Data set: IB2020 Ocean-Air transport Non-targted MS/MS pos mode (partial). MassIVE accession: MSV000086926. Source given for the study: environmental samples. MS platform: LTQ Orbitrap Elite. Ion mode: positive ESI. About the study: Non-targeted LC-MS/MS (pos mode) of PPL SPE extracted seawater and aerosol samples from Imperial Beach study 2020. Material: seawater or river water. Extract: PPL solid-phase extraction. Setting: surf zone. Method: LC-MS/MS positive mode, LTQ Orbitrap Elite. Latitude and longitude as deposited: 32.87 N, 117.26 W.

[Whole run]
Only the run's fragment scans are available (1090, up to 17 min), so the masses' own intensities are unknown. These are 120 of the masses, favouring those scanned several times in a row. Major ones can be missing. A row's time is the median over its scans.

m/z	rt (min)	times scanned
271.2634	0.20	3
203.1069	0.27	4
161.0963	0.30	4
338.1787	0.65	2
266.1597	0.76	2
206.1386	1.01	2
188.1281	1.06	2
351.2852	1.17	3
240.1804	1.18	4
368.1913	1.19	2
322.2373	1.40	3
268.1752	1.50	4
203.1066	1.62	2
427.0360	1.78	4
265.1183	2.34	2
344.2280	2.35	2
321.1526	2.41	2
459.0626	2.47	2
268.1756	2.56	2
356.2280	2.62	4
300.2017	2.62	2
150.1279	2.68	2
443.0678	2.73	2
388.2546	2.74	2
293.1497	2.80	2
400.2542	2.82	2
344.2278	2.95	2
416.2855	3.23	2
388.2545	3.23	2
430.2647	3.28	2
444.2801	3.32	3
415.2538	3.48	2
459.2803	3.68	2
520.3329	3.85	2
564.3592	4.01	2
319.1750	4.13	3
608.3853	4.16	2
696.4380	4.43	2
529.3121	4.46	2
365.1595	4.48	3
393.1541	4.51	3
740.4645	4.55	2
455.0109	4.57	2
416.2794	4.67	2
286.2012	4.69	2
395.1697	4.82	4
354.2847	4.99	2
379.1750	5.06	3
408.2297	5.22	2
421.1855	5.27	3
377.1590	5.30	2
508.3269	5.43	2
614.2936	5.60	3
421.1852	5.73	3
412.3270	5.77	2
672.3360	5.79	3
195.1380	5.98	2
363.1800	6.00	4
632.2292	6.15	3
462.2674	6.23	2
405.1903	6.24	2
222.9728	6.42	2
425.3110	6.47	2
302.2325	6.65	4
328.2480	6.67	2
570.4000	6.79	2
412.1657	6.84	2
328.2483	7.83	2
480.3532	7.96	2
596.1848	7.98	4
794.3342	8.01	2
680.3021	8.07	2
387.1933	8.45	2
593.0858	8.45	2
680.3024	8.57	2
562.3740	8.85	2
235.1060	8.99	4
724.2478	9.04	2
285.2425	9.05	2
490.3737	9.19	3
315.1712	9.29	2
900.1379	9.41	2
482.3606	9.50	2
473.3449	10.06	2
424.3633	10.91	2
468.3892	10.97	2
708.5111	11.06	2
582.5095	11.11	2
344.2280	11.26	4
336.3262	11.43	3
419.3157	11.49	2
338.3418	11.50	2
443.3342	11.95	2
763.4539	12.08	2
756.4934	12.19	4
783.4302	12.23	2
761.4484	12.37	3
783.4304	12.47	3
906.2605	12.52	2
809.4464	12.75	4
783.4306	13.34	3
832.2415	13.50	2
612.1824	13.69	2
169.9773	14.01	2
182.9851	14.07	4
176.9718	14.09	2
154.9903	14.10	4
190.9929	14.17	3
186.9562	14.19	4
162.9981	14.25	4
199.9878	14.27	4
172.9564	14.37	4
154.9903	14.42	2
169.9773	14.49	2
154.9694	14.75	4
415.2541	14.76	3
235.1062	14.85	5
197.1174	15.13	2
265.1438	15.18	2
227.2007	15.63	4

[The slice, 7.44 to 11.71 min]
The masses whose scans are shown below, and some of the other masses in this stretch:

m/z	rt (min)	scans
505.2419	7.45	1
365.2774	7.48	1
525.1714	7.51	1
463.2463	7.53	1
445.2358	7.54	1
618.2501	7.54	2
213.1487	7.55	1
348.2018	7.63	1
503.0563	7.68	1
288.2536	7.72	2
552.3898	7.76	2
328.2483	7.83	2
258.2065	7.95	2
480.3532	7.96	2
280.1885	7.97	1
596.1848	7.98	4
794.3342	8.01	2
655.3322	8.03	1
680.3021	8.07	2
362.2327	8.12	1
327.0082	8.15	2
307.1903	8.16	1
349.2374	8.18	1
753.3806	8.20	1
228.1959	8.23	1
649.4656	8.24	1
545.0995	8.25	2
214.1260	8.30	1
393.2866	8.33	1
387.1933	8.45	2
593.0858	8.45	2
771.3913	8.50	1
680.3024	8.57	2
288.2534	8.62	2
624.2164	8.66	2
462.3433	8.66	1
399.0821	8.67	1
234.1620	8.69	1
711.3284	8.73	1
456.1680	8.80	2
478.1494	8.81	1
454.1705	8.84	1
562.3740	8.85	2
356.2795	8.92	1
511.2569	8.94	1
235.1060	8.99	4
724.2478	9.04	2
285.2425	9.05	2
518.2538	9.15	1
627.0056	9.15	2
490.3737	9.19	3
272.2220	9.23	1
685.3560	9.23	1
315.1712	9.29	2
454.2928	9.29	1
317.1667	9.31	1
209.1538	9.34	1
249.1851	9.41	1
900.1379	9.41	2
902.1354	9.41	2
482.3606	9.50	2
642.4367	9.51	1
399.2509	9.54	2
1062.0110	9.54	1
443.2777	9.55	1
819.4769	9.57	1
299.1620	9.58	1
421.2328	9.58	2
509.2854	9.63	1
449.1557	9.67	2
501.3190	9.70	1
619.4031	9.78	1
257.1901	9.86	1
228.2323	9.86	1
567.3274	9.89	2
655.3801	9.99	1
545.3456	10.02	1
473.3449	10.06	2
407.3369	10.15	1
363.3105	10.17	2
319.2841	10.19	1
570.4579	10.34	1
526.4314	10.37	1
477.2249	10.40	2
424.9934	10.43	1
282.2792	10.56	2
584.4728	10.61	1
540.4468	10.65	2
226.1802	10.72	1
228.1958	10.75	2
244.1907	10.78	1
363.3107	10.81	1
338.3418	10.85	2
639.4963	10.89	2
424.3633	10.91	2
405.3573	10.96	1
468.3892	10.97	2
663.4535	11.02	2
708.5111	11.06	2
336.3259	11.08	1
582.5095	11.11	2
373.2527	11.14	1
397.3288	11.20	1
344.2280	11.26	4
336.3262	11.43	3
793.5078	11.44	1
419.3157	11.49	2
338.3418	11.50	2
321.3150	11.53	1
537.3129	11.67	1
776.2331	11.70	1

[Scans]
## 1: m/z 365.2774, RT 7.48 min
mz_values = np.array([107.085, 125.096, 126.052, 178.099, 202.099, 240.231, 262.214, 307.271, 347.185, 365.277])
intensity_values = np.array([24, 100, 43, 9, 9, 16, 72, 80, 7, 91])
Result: Likely Lauramidopropyl betaine, CCCCCCCCCCCC(=O)NCCC[N+](C)(C)CC(=O)[O-] or a close isomer (C19H38N2O3, [M+Na]+). Estimated probability 0.76.
Assigned peaks:
- 365.277: C19H38N2NaO3+ (precursor)
- 307.271: C17H36N2NaO+ (C2H2O2 lost)
- 262.214: C15H29NNaO+
- 240.231: C15H30NO+
- 126.052: C4H9NNaO2+
- 125.096: C8H13O+
- 107.085: C8H11+

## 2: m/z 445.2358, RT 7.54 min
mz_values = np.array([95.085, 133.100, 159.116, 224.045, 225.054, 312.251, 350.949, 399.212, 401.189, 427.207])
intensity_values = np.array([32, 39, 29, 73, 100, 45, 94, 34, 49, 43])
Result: Low-mass fragments fit 159.116 C12H15+, 133.100 C10H13+. No confident formula. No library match.

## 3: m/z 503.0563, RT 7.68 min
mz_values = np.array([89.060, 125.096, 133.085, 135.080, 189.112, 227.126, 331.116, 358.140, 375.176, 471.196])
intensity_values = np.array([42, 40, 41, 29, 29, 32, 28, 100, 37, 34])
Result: Low-mass fragments fit 135.080 C9H11O+, 133.085 C6H13O3+, 89.060 C4H9O2+. Often a marker: 133.085 (polyethylene glycol unit), 89.060 (polyethylene glycol unit); isomers are possible. No confident formula. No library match.

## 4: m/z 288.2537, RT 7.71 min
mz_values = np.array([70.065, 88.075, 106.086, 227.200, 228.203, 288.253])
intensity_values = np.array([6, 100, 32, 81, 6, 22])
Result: Neutral formula C16H33NO3 ([M+H]+); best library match Lauryl diethanolamide, SMILES C(CCCCC)CCCCCC(=O)N(CCO)CCO. The spectrum does not place double bonds or branches.
Assigned peaks:
- 288.253: C16H34NO3+ (precursor)
- 227.200: C14H27O2+ (C2H7NO lost)
- 106.086: C4H12NO2+
- 88.075: C4H10NO+
- 70.065: C4H8N+

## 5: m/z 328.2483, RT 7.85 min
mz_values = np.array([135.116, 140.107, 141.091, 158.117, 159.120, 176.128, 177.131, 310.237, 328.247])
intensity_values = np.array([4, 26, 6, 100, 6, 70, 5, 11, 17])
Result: C18H33NO4, [M+H]+, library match (level 2). SMILES CC(C)CC1NC(=O)CCCCCCCC(C)OC(=O)CC1O A positional isomer or stereoisomer could give the same spectrum.
Assigned peaks:
- 328.247: C18H34NO4+ (precursor)
- 310.237: C18H32NO3+ (H2O lost)
- 176.128: C8H18NO3+
- 158.117: C8H16NO2+
- 140.107: C8H14NO+
- 135.116: C10H15+

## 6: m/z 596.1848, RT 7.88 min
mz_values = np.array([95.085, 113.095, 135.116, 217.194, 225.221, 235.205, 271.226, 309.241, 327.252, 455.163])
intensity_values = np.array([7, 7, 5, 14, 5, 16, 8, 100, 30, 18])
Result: Losses from the precursor: C2H8NO4P to 455.163. Low-mass fragments fit 135.116 C10H15+, 113.095 C7H13O+, 95.085 C7H11+. No confident formula. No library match.

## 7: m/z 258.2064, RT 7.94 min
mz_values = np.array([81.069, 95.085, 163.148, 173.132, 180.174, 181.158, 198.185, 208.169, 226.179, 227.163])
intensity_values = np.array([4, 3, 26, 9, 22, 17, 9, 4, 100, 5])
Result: Ion formula C14H28NO3+; adduct and structure open. Estimated probability 1.00. Class: Fatty Acyls.
Assigned peaks:
- 227.163: C13H23O3+ (CH5N lost)
- 226.179: C13H24NO2+ (CH4O lost)
- 208.169: C13H22NO+
- 198.185: C12H24NO+ (C2H4O2 lost)
- 181.158: C12H21O+ (C2H7NO2 lost)
- 180.174: C12H22N+ (C2H6O3 lost)
- 173.132: C13H17+
- 163.148: C12H19+

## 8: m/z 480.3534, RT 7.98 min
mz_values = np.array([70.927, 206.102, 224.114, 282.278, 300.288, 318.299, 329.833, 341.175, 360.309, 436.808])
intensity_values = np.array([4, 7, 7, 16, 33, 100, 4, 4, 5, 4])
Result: Tentatively the lipid HexSPB 18:0;O3 (C24H49NO8, [M+H]+). Estimated probability 0.56.
Assigned peaks:
- 360.309: C20H42NO4+
- 318.299: C18H40NO3+
- 300.288: C18H38NO2+
- 282.278: C18H36NO+
- 206.102: C8H16NO5+

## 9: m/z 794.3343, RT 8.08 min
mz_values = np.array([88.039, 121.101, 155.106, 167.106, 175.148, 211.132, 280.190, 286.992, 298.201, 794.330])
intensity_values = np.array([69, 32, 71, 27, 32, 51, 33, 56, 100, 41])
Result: Low-mass fragments fit 167.106 C10H15O2+, 155.106 C9H15O2+, 121.101 C9H13+, 88.039 C3H6NO2+. No confident formula. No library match.

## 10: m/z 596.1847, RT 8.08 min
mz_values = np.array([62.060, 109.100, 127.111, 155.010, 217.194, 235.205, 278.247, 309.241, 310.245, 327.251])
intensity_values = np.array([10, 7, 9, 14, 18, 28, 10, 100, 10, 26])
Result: Low-mass fragments fit 127.111 C8H15O+, 109.100 C8H13+, 62.060 C2H8NO+. No confident formula. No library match.

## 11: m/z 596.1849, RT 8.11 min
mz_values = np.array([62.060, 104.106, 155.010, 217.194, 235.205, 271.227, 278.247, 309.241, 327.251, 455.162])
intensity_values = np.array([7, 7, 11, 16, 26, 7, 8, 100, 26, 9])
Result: Low-mass fragments fit 104.106 C5H14NO+, 62.060 C2H8NO+. No confident formula. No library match.

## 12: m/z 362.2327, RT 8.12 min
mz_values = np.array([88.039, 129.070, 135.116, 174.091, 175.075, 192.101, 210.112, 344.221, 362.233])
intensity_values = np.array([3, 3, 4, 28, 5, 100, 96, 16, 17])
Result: C21H32NO4+; most likely C21H31NO4 as [M+H]+. No structure assigned. Estimated probability 0.72.
Assigned peaks:
- 362.233: C21H32NO4+ (precursor)
- 344.221: C21H30NO3+ (H2O lost)
- 210.112: C11H16NO3+
- 192.101: C11H14NO2+
- 175.075: C11H11O2+
- 174.091: C11H12NO+

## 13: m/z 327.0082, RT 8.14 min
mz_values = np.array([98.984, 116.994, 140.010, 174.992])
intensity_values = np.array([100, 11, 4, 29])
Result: Tentative composition C9H19Cl3O4P+. Estimated probability 0.88. Class: Organic phosphoric acids and derivatives.

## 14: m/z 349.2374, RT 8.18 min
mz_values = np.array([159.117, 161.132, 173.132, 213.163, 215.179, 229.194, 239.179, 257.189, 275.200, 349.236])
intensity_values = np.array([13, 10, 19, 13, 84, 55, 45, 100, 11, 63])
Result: Ion formula C21H33O4+; adduct and structure open. Estimated probability 1.00.
Assigned peaks:
- 349.236: C21H33O4+ (precursor)
- 275.200: C18H27O2+ (C3H6O2 lost)
- 257.189: C18H25O+ (C3H8O3 lost)
- 239.179: C18H23+
- 229.194: C17H25+
- 215.179: C16H23+
- 213.163: C16H21+
- 173.132: C13H17+
- 161.132: C12H17+
- 159.117: C12H15+

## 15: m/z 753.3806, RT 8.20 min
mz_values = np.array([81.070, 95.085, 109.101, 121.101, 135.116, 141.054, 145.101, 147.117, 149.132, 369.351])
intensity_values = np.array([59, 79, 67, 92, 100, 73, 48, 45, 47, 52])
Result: Low-mass fragments fit 149.132 C11H17+, 147.117 C11H15+, 145.101 C11H13+, 141.054 C7H9O3+, 135.116 C10H15+, 121.101 C9H13+, 109.101 C8H13+, 95.085 C7H11+, 81.070 C6H9+. Candidate ion formulas, none certain: C37H57N2O14+ 0.18. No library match.

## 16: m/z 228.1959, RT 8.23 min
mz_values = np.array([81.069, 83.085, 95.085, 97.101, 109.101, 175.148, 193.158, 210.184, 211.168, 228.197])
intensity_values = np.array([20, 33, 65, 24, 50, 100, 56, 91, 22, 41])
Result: Ion formula C13H26NO2+; adduct and structure open. Estimated probability 1.00.
Assigned peaks:
- 228.197: C13H26NO2+ (precursor)
- 211.168: C13H23O2+ (NH3 lost)
- 210.184: C13H24NO+ (H2O lost)
- 193.158: C13H21O+ (H2O + NH3 lost)
- 175.148: C13H19+ (2 H2O + NH3 lost)
- 109.101: C8H13+
- 97.101: C7H13+
- 95.085: C7H11+
- 83.085: C6H11+
- 81.069: C6H9+

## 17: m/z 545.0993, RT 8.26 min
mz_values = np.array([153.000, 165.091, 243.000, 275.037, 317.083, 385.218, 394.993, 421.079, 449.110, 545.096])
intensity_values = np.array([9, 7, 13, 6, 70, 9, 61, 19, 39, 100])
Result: Low-mass fragments fit 165.091 C10H13O2+. No confident formula. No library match.

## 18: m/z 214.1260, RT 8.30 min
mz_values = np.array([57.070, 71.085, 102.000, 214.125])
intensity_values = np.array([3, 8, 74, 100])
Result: C11H19NOS, seen as [M+H]+; assigned to Octhilinone, CCCCCCCCn1sccc1=O. Estimated probability 0.97.
Assigned peaks:
- 214.125: C11H20NOS+ (precursor)
- 102.000: C3H4NOS+
- 71.085: C5H11+ from *CCCCC
Structure candidates for C11H19NOS [M+H]+, most likely first:
- 97% Octhilinone, CCCCCCCCn1sccc1=O
- 3% not listed

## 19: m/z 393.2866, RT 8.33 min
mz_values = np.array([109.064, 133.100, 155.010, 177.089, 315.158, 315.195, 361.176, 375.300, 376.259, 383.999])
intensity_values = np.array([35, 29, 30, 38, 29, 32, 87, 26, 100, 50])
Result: Losses from the precursor: NH3 to 376.259. Low-mass fragments fit 133.100 C10H13+, 109.064 C7H9O+. No confident formula. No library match.

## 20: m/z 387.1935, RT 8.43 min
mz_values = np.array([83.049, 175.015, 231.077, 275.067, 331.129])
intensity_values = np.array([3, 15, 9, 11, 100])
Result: Tentative composition C21H32KO4+. This ion alone may not settle the call. Estimated probability 0.56.
Assigned peaks:
- 331.129: C17H24KO4+ (C4H8 lost)
- 275.067: C13H16KO4+
- 231.077: C12H16KO2+
- 175.015: C8H8KO2+

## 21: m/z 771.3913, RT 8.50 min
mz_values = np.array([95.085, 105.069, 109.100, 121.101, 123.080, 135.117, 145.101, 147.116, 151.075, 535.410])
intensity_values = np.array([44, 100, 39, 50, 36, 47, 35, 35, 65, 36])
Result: Low-mass fragments fit 151.075 C9H11O2+, 147.116 C11H15+, 145.101 C11H13+, 135.117 C10H15+, 123.080 C8H11O+, 121.101 C9H13+, 109.100 C8H13+, 105.069 C8H9+, 95.085 C7H11+. No confident formula. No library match.

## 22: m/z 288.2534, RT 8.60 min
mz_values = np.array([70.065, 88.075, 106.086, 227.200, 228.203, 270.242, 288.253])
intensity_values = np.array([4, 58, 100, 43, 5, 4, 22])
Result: Putatively Lauryl diethanolamide (C16H33NO3, [M+H]+): CCCCCCCCCCCC(=O)N(CCO)CCO Chain, branch and double-bond positions are not determined.
Assigned peaks:
- 288.253: C16H34NO3+ (precursor)
- 270.242: C16H32NO2+ (H2O lost)
- 227.200: C14H27O2+ (C2H7NO lost)
- 106.086: C4H12NO2+
- 88.075: C4H10NO+
- 70.065: C4H8N+

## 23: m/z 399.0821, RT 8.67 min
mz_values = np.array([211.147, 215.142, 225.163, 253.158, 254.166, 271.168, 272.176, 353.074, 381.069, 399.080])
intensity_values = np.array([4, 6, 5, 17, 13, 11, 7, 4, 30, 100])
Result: Losses from the precursor: H2O to 381.069. No confident formula. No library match.

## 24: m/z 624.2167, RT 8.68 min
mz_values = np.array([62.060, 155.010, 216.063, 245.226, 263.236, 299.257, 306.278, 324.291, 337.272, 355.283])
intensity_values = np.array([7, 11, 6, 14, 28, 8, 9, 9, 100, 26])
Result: Low-mass fragments fit 62.060 C2H8NO+. No confident formula. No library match.

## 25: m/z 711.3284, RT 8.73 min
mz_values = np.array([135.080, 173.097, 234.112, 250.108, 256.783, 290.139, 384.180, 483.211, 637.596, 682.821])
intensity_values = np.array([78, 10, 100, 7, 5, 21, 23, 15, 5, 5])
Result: Tentative composition C41H47N2O9+. Estimated probability 0.71.
Assigned peaks:
- 483.211: C26H31N2O7+
- 290.139: C19H18N2O+•
- 234.112: C13H16NO3+
- 135.080: C9H11O+

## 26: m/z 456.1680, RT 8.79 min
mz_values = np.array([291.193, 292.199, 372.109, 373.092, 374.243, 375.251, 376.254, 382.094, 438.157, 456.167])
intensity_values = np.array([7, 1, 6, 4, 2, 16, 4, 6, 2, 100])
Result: Losses from the precursor: H2O to 438.157. No confident formula. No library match.

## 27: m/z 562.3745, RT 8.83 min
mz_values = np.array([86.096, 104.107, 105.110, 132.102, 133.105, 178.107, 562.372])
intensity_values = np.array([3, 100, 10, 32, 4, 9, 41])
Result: Likely LDGCC 22:6, CCC=CCC=CCC=CCC=CCC=CCC=CCCC(=O)OCC(O)COC(OCC[N+](C)(C)C)C(=O)[O-] or a close isomer (C32H51NO7, [M+H]+). Estimated probability 0.80.
Assigned peaks:
- 562.372: C32H52NO7+ (precursor)
- 178.107: C7H16NO4+
- 132.102: C6H14NO2+
- 104.107: C5H14NO+

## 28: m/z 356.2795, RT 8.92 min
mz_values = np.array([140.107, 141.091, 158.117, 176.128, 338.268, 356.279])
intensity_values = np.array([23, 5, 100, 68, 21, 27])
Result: Ion formula C20H38NO4+; adduct and structure open. Estimated probability 1.00.
Assigned peaks:
- 356.279: C20H38NO4+ (precursor)
- 338.268: C20H36NO3+ (H2O lost)
- 176.128: C8H18NO3+
- 158.117: C8H16NO2+
- 141.091: C8H13O2+
- 140.107: C8H14NO+

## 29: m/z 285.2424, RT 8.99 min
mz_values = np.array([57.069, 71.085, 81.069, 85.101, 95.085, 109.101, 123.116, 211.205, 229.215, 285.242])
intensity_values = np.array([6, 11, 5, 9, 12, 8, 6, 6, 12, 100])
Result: Ion formula C17H33O3+; adduct and structure open. Estimated probability 1.00.
Assigned peaks:
- 285.242: C17H33O3+ (precursor)
- 229.215: C14H29O2+ (C3H4O lost)
- 211.205: C14H27O+ (C3H6O2 lost)
- 123.116: C9H15+
- 109.101: C8H13+
- 95.085: C7H11+
- 85.101: C6H13+
- 81.069: C6H9+
- 71.085: C5H11+
- 57.069: C4H9+

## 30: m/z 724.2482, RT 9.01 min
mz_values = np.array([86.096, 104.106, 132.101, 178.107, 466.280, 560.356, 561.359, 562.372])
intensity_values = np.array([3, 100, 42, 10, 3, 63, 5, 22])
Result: Low-mass fragments fit 132.101 C6H14NO2+, 104.106 C5H14NO+. Often a marker: 104.106 (choline); isomers are possible. No confident formula. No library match.

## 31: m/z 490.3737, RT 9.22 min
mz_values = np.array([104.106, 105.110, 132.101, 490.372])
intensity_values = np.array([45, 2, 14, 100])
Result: Likely LDGCC 16:0, CCCCCCCCCCCCCCCC(=O)OCC(O)COC(OCC[N+](C)(C)C)C(=O)[O-] or a close isomer (C26H51NO7, [M+H]+). Estimated probability 0.84.
Assigned peaks:
- 490.372: C26H52NO7+ (precursor)
- 132.101: C6H14NO2+
- 104.106: C5H14NO+

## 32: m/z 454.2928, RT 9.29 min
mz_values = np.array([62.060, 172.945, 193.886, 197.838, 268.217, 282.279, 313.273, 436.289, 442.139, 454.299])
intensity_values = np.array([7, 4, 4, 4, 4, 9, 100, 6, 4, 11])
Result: Fragments are those of a lysophosphatidylethanolamine. Mass fits LPE 16:0, C21H44NO7P, as [M+H]+.
Assigned peaks:
- 313.273: C19H37O3+
- 62.060: C2H8NO+

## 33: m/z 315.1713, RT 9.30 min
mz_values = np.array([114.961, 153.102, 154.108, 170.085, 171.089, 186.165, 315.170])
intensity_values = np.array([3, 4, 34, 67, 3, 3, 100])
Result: Low-mass fragments fit 154.108 C6H12N5+, 153.102 C8H13N2O+. No confident formula. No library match.

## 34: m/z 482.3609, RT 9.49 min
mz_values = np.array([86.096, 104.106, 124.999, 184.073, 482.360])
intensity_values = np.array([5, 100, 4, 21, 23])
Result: Probably LPC O-16:0, C24H52NO6P, as [M+H]+. Estimated probability 0.84.
Assigned peaks:
- 482.360: C24H53NO6P+ (precursor)
- 184.073: C5H15NO4P+
- 104.106: C5H14NO+
- 86.096: C5H12N+

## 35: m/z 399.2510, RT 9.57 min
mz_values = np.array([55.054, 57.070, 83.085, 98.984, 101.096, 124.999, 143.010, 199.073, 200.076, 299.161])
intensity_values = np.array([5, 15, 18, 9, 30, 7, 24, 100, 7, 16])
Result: Tri(butoxyethyl)phosphate, C18H39O7P, [M+H]+, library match (level 2). SMILES CCCCOCCOP(=O)(OCCOCCCC)OCCOCCCC A positional isomer or stereoisomer could give the same spectrum.
Assigned peaks:
- 299.161: C12H28O6P+
- 199.073: C6H16O5P+
- 143.010: C2H8O5P+
- 124.999: C2H6O4P+
- 101.096: C6H13O+
- 98.984: H4O4P+
- 83.085: C6H11+
- 57.070: C4H9+

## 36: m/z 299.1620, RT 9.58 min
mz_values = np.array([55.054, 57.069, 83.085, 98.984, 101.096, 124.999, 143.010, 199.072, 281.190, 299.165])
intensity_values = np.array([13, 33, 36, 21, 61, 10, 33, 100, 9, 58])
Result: Level 3: C12H27O6P | [M+H]+ | Bis(2-butoxyethyl) hydrogen phosphate or isomer | CCCCOCCOP(=O)(O)OCCOCCCC.
Assigned peaks:
- 199.072: C6H16O5P+
- 143.010: C2H8O5P+
- 101.096: C6H13O+
- 98.984: H4O4P+
- 83.085: C6H11+
- 57.069: C4H9+
- 55.054: C4H7+

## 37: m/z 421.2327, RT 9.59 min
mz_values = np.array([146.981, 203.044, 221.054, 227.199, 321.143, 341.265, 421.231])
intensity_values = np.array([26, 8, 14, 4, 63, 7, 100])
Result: Appears at about the same time as scan 35, and the two masses fit one molecule, C18H39O7P, as [M+H]+ there and [M+Na]+ here. So this ion is probably C18H39NaO7P+.
Assigned peaks:
- 421.231: C18H39NaO7P+ (precursor)
- 341.265: C18H38NaO4+ (HPO3 lost)
- 321.143: C12H27NaO6P+
- 227.199: C14H27O2+
- 221.054: C6H15NaO5P+
- 203.044: C6H13NaO4P+
- 146.981: C2H5NaO4P+
Structure candidates for C18H39O7P [M+Na]+, most likely first:
- 17% Tri(butoxyethyl)phosphate, CCCCOCCOP(=O)(OCCOCCCC)OCCOCCCC
- 83% not listed

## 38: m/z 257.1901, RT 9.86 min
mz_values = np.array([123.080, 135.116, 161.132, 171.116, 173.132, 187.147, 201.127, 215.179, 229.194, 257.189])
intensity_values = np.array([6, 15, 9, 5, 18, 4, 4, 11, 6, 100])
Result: Ion formula C18H25O+; adduct and structure open. Estimated probability 1.00.
Assigned peaks:
- 257.189: C18H25O+ (precursor)
- 229.194: C17H25+ (CO lost)
- 215.179: C16H23+ (C2H2O lost)
- 201.127: C14H17O+ (C4H8 lost)
- 187.147: C14H19+ (C4H6O lost)
- 173.132: C13H17+ (C5H8O lost)
- 171.116: C13H15+ (C5H10O lost)
- 161.132: C12H17+ (C6H8O lost)
- 135.116: C10H15+
- 123.080: C8H11O+

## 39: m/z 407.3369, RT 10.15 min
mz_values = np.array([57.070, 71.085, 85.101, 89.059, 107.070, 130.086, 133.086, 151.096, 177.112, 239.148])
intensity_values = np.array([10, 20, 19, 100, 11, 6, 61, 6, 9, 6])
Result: Laureth-5, C22H46O6, [M+H]+, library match (level 2). SMILES CCCCCCCCCCCCOCCOCCOCCOCCOCCO Chain isomers are possible.
Assigned peaks:
- 239.148: C10H23O6+
- 151.096: C6H15O4+
- 85.101: C6H13+
- 71.085: C5H11+
- 57.070: C4H9+

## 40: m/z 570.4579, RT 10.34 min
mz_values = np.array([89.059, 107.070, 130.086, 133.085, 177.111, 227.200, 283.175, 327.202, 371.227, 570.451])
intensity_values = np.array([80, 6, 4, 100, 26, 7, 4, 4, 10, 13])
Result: C29H64NO9+; most likely C29H60O9 as [M+NH4]+. No structure assigned. Estimated probability 0.95. Class: Organooxygen compounds.
Assigned peaks:
- 570.451: C29H64NO9+ (precursor)
- 371.227: C16H35O9+
- 283.175: C12H27O7+
- 227.200: C14H27O2+
- 177.111: C8H17O4+
- 133.085: C6H13O3+
- 107.070: C4H11O3+
- 89.059: C4H9O2+
Structure candidates for C29H60O9 [M+NH4]+, most likely first:
- 26% CCCCCCCCCCCC(C)OCCOCCOCCOCCOCCOCCOCCOCCO
- 14% CCCCCCCCCCCCCOCCOCCOCCOCCOCCOCCOCCOCCO
- 4% CCCCCCCCCCC(CC)OCCOCCOCCOCCOCCOCCOCCOCCO (in silico)
- 3% CCCCCCC(CCCCCC)OCCOCCOCCOCCOCCOCCOCCOCCO (in silico)
- 53% not listed

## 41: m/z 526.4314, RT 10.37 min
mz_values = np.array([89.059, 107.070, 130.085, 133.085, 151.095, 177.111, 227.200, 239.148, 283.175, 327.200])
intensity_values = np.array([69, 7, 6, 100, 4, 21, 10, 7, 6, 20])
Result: C27H60NO8+; most likely C27H56O8 as [M+NH4]+. No structure assigned. Estimated probability 0.98.
Assigned peaks:
- 327.200: C14H31O8+
- 283.175: C12H27O7+
- 239.148: C10H23O6+
- 227.200: C14H27O2+
- 107.070: C4H11O3+
Structure candidates for C27H56O8 [M+NH4]+, most likely first:
- 19% CCCCCCCCCCCCCOCCOCCOCCOCCOCCOCCOCCO
- 10% CCCCCCCCCCCC(C)OCCOCCOCCOCCOCCOCCOCCO (in silico)
- 71% not listed

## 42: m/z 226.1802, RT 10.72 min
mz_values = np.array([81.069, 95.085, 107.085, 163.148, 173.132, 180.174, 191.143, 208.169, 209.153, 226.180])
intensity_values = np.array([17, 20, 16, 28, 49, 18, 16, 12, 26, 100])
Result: Level 3: related to the [M+H-H2O]+ ion of Brassylic acid, O=C(O)CCCCCCCCCCCC(=O)O, with +HN -O (-0.9840 Da). Ion formula C13H24NO2+. Treat the relationship as a lead only.
Assigned peaks:
- 226.180: C13H24NO2+ (precursor)
- 209.153: C13H21O2+ (NH3 lost)
- 208.169: C13H22NO+ (H2O lost)
- 191.143: C13H19O+ (H2O + NH3 lost)
- 180.174: C12H22N+ (CH2O2 lost)
- 173.132: C13H17+ (2 H2O + NH3 lost)
- 163.148: C12H19+ (CH5NO2 lost)
- 107.085: C8H11+
- 95.085: C7H11+
- 81.069: C6H9+

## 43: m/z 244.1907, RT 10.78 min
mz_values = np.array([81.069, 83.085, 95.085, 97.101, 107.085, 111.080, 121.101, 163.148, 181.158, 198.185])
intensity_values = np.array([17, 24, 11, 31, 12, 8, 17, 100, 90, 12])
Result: Ion formula C13H26NO3+; adduct and structure open. Estimated probability 1.00.
Assigned peaks:
- 198.185: C12H24NO+ (CH2O2 lost)
- 181.158: C12H21O+ (CH5NO2 lost)
- 163.148: C12H19+
- 121.101: C9H13+
- 111.080: C7H11O+
- 107.085: C8H11+
- 97.101: C7H13+
- 95.085: C7H11+
- 83.085: C6H11+
- 81.069: C6H9+

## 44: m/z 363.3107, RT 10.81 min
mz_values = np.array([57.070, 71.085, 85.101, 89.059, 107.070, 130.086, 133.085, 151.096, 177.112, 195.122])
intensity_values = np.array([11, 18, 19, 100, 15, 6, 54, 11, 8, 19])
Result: Level 2: 3,6,9,12-Tetraoxatetracosan-1-ol | C20H42O5 | [M+H]+ | C(CCCCCCCCCCC)OCCOCCOCCOCCO Branching and double-bond position are not determined by this spectrum.
Assigned peaks:
- 195.122: C8H19O5+
- 151.096: C6H15O4+
- 107.070: C4H11O3+
- 85.101: C6H13+
- 71.085: C5H11+
- 57.070: C4H9+

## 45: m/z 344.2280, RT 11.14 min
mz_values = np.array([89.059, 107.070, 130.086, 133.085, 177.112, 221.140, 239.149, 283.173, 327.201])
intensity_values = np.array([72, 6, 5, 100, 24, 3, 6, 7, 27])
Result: C14H30O8, seen as [M+NH4]+; assigned to heptaethylene glycol, OCCOCCOCCOCCOCCOCCOCCO. Estimated probability 0.94. Class: Organooxygen compounds.
Assigned peaks:
- 327.201: C14H31O8+ (NH3 lost)
- 283.173: C12H27O7+ from *OCCOCCOCCOCCOCCOCCO
- 177.112: C8H17O4+ from *CCOCCOCCOCCO
- 133.085: C6H13O3+ from *CCOCCOCCO
- 107.070: C4H11O3+ from *OCCOCCO
- 89.059: C4H9O2+ from *CCOCCO
Structure candidates for C14H30O8 [M+NH4]+, most likely first:
- 94% heptaethylene glycol, OCCOCCOCCOCCOCCOCCOCCO
- 6% not listed

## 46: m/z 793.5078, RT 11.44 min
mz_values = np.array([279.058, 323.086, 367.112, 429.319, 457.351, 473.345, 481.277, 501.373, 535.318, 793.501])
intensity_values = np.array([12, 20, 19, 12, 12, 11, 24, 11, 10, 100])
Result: Tentative composition C42H74NaO12+. A better scan would help confirm this.

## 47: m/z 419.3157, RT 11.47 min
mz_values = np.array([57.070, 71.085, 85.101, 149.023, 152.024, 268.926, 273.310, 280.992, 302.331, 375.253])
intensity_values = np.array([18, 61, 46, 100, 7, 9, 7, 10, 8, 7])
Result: C26H43O4+; most likely C26H42O4 as [M+H]+. No structure assigned. A better scan would help confirm this. Estimated probability 0.93.
Assigned peaks:
- 149.023: C8H5O3+
- 85.101: C6H13+
- 71.085: C5H11+
- 57.070: C4H9+

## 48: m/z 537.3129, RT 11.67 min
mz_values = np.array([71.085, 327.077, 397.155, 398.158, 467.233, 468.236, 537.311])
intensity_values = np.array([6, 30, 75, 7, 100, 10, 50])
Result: Tentative composition C33H46O4P+. Estimated probability 0.81. Class: Organic phosphoric acids and derivatives.
Assigned peaks:
- 537.311: C33H46O4P+ (precursor)
- 467.233: C28H36O4P+ (C5H10 lost)
- 397.155: C23H26O4P+
- 327.077: C18H16O4P+
- 71.085: C5H11+
Structure candidates for C33H45O4P [M+H]+, most likely first:
- 36% tris[4-(2-methylbutan-2-yl)phenyl] phosphate, CCC(C)(C)c1ccc(OP(=O)(Oc2ccc(C(C)(C)CC)cc2)Oc2ccc(C(C)(C)CC)cc2)cc1
- 10% tris[2-(2-methylbutan-2-yl)phenyl] phosphate, CCC(C)(C)c1ccccc1OP(=O)(Oc1ccccc1C(C)(C)CC)Oc1ccccc1C(C)(C)CC
- 4% tris(2-pentylphenyl) phosphate, CCCCCc1ccccc1OP(=O)(Oc1ccccc1CCCCC)Oc1ccccc1CCCCC
- 4% tris(4-pentylphenyl) phosphate, CCCCCc1ccc(OP(=O)(Oc2ccc(CCCCC)cc2)Oc2ccc(CCCCC)cc2)cc1
- 46% not listed

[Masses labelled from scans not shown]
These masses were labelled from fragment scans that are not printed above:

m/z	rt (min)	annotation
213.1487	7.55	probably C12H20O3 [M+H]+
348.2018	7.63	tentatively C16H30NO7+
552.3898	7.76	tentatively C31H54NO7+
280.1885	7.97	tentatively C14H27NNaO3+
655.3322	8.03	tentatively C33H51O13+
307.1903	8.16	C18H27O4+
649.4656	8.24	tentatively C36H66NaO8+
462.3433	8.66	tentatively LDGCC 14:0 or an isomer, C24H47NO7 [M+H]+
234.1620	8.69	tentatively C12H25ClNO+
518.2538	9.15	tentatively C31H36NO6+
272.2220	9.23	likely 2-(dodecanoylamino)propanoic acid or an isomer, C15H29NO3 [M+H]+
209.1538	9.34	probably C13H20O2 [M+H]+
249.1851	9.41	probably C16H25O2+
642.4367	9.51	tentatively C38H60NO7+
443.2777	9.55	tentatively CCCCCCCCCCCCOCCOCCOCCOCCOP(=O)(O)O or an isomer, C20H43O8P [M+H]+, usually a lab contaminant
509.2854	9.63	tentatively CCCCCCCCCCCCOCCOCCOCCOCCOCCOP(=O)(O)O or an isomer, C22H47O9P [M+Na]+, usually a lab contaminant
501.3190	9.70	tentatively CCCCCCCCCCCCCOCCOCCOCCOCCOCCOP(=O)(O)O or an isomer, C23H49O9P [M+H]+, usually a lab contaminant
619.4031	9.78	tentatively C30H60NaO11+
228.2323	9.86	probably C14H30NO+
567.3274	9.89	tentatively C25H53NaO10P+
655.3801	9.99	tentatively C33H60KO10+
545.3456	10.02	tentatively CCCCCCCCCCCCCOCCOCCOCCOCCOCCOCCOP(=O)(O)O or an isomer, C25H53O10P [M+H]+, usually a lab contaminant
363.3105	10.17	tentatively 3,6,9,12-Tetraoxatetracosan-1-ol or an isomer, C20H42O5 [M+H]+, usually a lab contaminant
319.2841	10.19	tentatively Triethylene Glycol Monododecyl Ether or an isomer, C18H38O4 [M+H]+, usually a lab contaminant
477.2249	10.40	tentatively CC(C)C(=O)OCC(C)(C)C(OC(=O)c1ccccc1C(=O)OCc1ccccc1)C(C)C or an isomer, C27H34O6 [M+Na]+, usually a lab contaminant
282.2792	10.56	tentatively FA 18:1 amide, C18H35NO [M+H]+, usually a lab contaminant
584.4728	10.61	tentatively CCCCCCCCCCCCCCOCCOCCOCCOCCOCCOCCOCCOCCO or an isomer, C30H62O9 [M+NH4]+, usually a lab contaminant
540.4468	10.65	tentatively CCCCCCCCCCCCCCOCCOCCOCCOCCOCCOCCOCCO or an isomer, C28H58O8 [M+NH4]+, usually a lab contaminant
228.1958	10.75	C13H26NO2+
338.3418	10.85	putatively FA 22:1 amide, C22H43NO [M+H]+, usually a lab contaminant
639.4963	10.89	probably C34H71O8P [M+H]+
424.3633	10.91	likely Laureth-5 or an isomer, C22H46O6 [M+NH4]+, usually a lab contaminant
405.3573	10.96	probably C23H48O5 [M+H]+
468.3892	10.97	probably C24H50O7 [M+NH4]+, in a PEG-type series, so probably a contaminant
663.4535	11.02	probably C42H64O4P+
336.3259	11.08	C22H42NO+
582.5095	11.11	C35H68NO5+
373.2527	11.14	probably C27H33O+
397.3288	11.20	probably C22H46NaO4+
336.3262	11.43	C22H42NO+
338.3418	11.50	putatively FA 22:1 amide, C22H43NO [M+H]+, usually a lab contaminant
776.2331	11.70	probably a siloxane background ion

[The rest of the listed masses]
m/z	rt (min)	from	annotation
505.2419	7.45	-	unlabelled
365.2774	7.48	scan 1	likely Lauramidopropyl betaine or an isomer, C19H38N2O3 [M+Na]+, usually a lab contaminant
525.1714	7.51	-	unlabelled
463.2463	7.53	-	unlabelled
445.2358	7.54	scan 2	unlabelled
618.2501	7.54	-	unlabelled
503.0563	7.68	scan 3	unlabelled
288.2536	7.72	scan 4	putatively Lauryl diethanolamide or an isomer, C16H33NO3 [M+H]+, usually a lab contaminant
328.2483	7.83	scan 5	putatively CC(C)CC1NC(=O)CCCCCCCC(C)OC(=O)CC1O, C18H33NO4 [M+H]+
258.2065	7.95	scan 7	C14H28NO3+
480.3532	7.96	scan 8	tentatively HexSPB 18:0;O3, C24H49NO8 [M+H]+
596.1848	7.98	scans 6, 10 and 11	unlabelled
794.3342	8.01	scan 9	unlabelled
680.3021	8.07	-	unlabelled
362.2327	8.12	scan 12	probably C21H31NO4 [M+H]+
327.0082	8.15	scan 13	tentatively C9H19Cl3O4P+
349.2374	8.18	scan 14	C21H33O4+
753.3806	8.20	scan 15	unlabelled
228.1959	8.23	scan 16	C13H26NO2+
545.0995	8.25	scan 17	unlabelled
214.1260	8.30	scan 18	Octhilinone, C11H19NOS [M+H]+, usually a lab contaminant
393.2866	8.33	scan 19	unlabelled
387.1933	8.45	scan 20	tentatively C21H32KO4+
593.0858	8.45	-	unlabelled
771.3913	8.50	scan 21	unlabelled
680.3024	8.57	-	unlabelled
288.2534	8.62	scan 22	putatively Lauryl diethanolamide or an isomer, C16H33NO3 [M+H]+, usually a lab contaminant
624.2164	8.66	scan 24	unlabelled
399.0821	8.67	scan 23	unlabelled
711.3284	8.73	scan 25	tentatively C41H47N2O9+
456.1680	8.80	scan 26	unlabelled
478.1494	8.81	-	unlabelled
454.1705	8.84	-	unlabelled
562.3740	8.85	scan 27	likely LDGCC 22:6 or an isomer, C32H51NO7 [M+H]+
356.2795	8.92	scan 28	C20H38NO4+
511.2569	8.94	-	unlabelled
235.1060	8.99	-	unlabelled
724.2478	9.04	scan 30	unlabelled
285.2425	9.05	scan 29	C17H33O3+
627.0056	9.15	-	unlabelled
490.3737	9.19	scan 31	likely LDGCC 16:0 or an isomer, C26H51NO7 [M+H]+
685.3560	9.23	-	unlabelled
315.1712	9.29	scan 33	unlabelled
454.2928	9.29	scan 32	LPE 16:0, C21H44NO7P [M+H]+
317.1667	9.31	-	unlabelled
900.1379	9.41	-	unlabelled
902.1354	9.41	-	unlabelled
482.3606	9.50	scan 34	likely LPC O-16:0, C24H52NO6P [M+H]+
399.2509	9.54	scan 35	putatively Tri(butoxyethyl)phosphate, C18H39O7P [M+H]+, usually a lab contaminant
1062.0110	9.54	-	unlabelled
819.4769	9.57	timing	probably [2M+Na]+ of the molecule that gives 399.2509 (putatively Tri(butoxyethyl)phosphate), usually a lab contaminant
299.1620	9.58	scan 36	tentatively Bis(2-butoxyethyl) hydrogen phosphate or an isomer, C12H27O6P [M+H]+, usually a lab contaminant
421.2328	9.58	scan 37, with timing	probably [M+Na]+ of the molecule that gives 399.2509 (putatively Tri(butoxyethyl)phosphate), usually a lab contaminant
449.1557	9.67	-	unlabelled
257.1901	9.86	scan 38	C18H25O+
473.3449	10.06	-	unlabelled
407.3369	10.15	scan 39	putatively Laureth-5 or an isomer, C22H46O6 [M+H]+, usually a lab contaminant
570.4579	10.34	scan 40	probably C29H60O9 [M+NH4]+
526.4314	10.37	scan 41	probably C27H56O8 [M+NH4]+
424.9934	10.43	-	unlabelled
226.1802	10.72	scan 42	C13H24NO2+
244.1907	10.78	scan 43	C13H26NO3+
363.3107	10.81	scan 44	putatively 3,6,9,12-Tetraoxatetracosan-1-ol or an isomer, C20H42O5 [M+H]+, usually a lab contaminant
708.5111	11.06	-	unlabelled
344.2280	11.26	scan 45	heptaethylene glycol, C14H30O8 [M+NH4]+, usually a lab contaminant
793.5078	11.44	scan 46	tentatively C42H74NaO12+
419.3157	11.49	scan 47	probably C26H42O4 [M+H]+
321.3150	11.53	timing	probably [M+H-NH3]+ of the molecule that gives 338.3418 (putatively FA 22:1 amide), usually a lab contaminant
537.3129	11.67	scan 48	tentatively C33H46O4P+

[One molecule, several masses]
- At 9.54 min, 3 masses probably come from one molecule, putatively Tri(butoxyethyl)phosphate (C18H39O7P), usually a lab contaminant: 399.2509 [M+H]+, 421.2328 [M+Na]+ and 819.4769 [2M+Na]+.
- At 11.50 min, 2 masses probably come from one molecule, putatively FA 22:1 amide (C22H43NO), usually a lab contaminant: 338.3418 [M+H]+ and 321.3150 [M+H-NH3]+.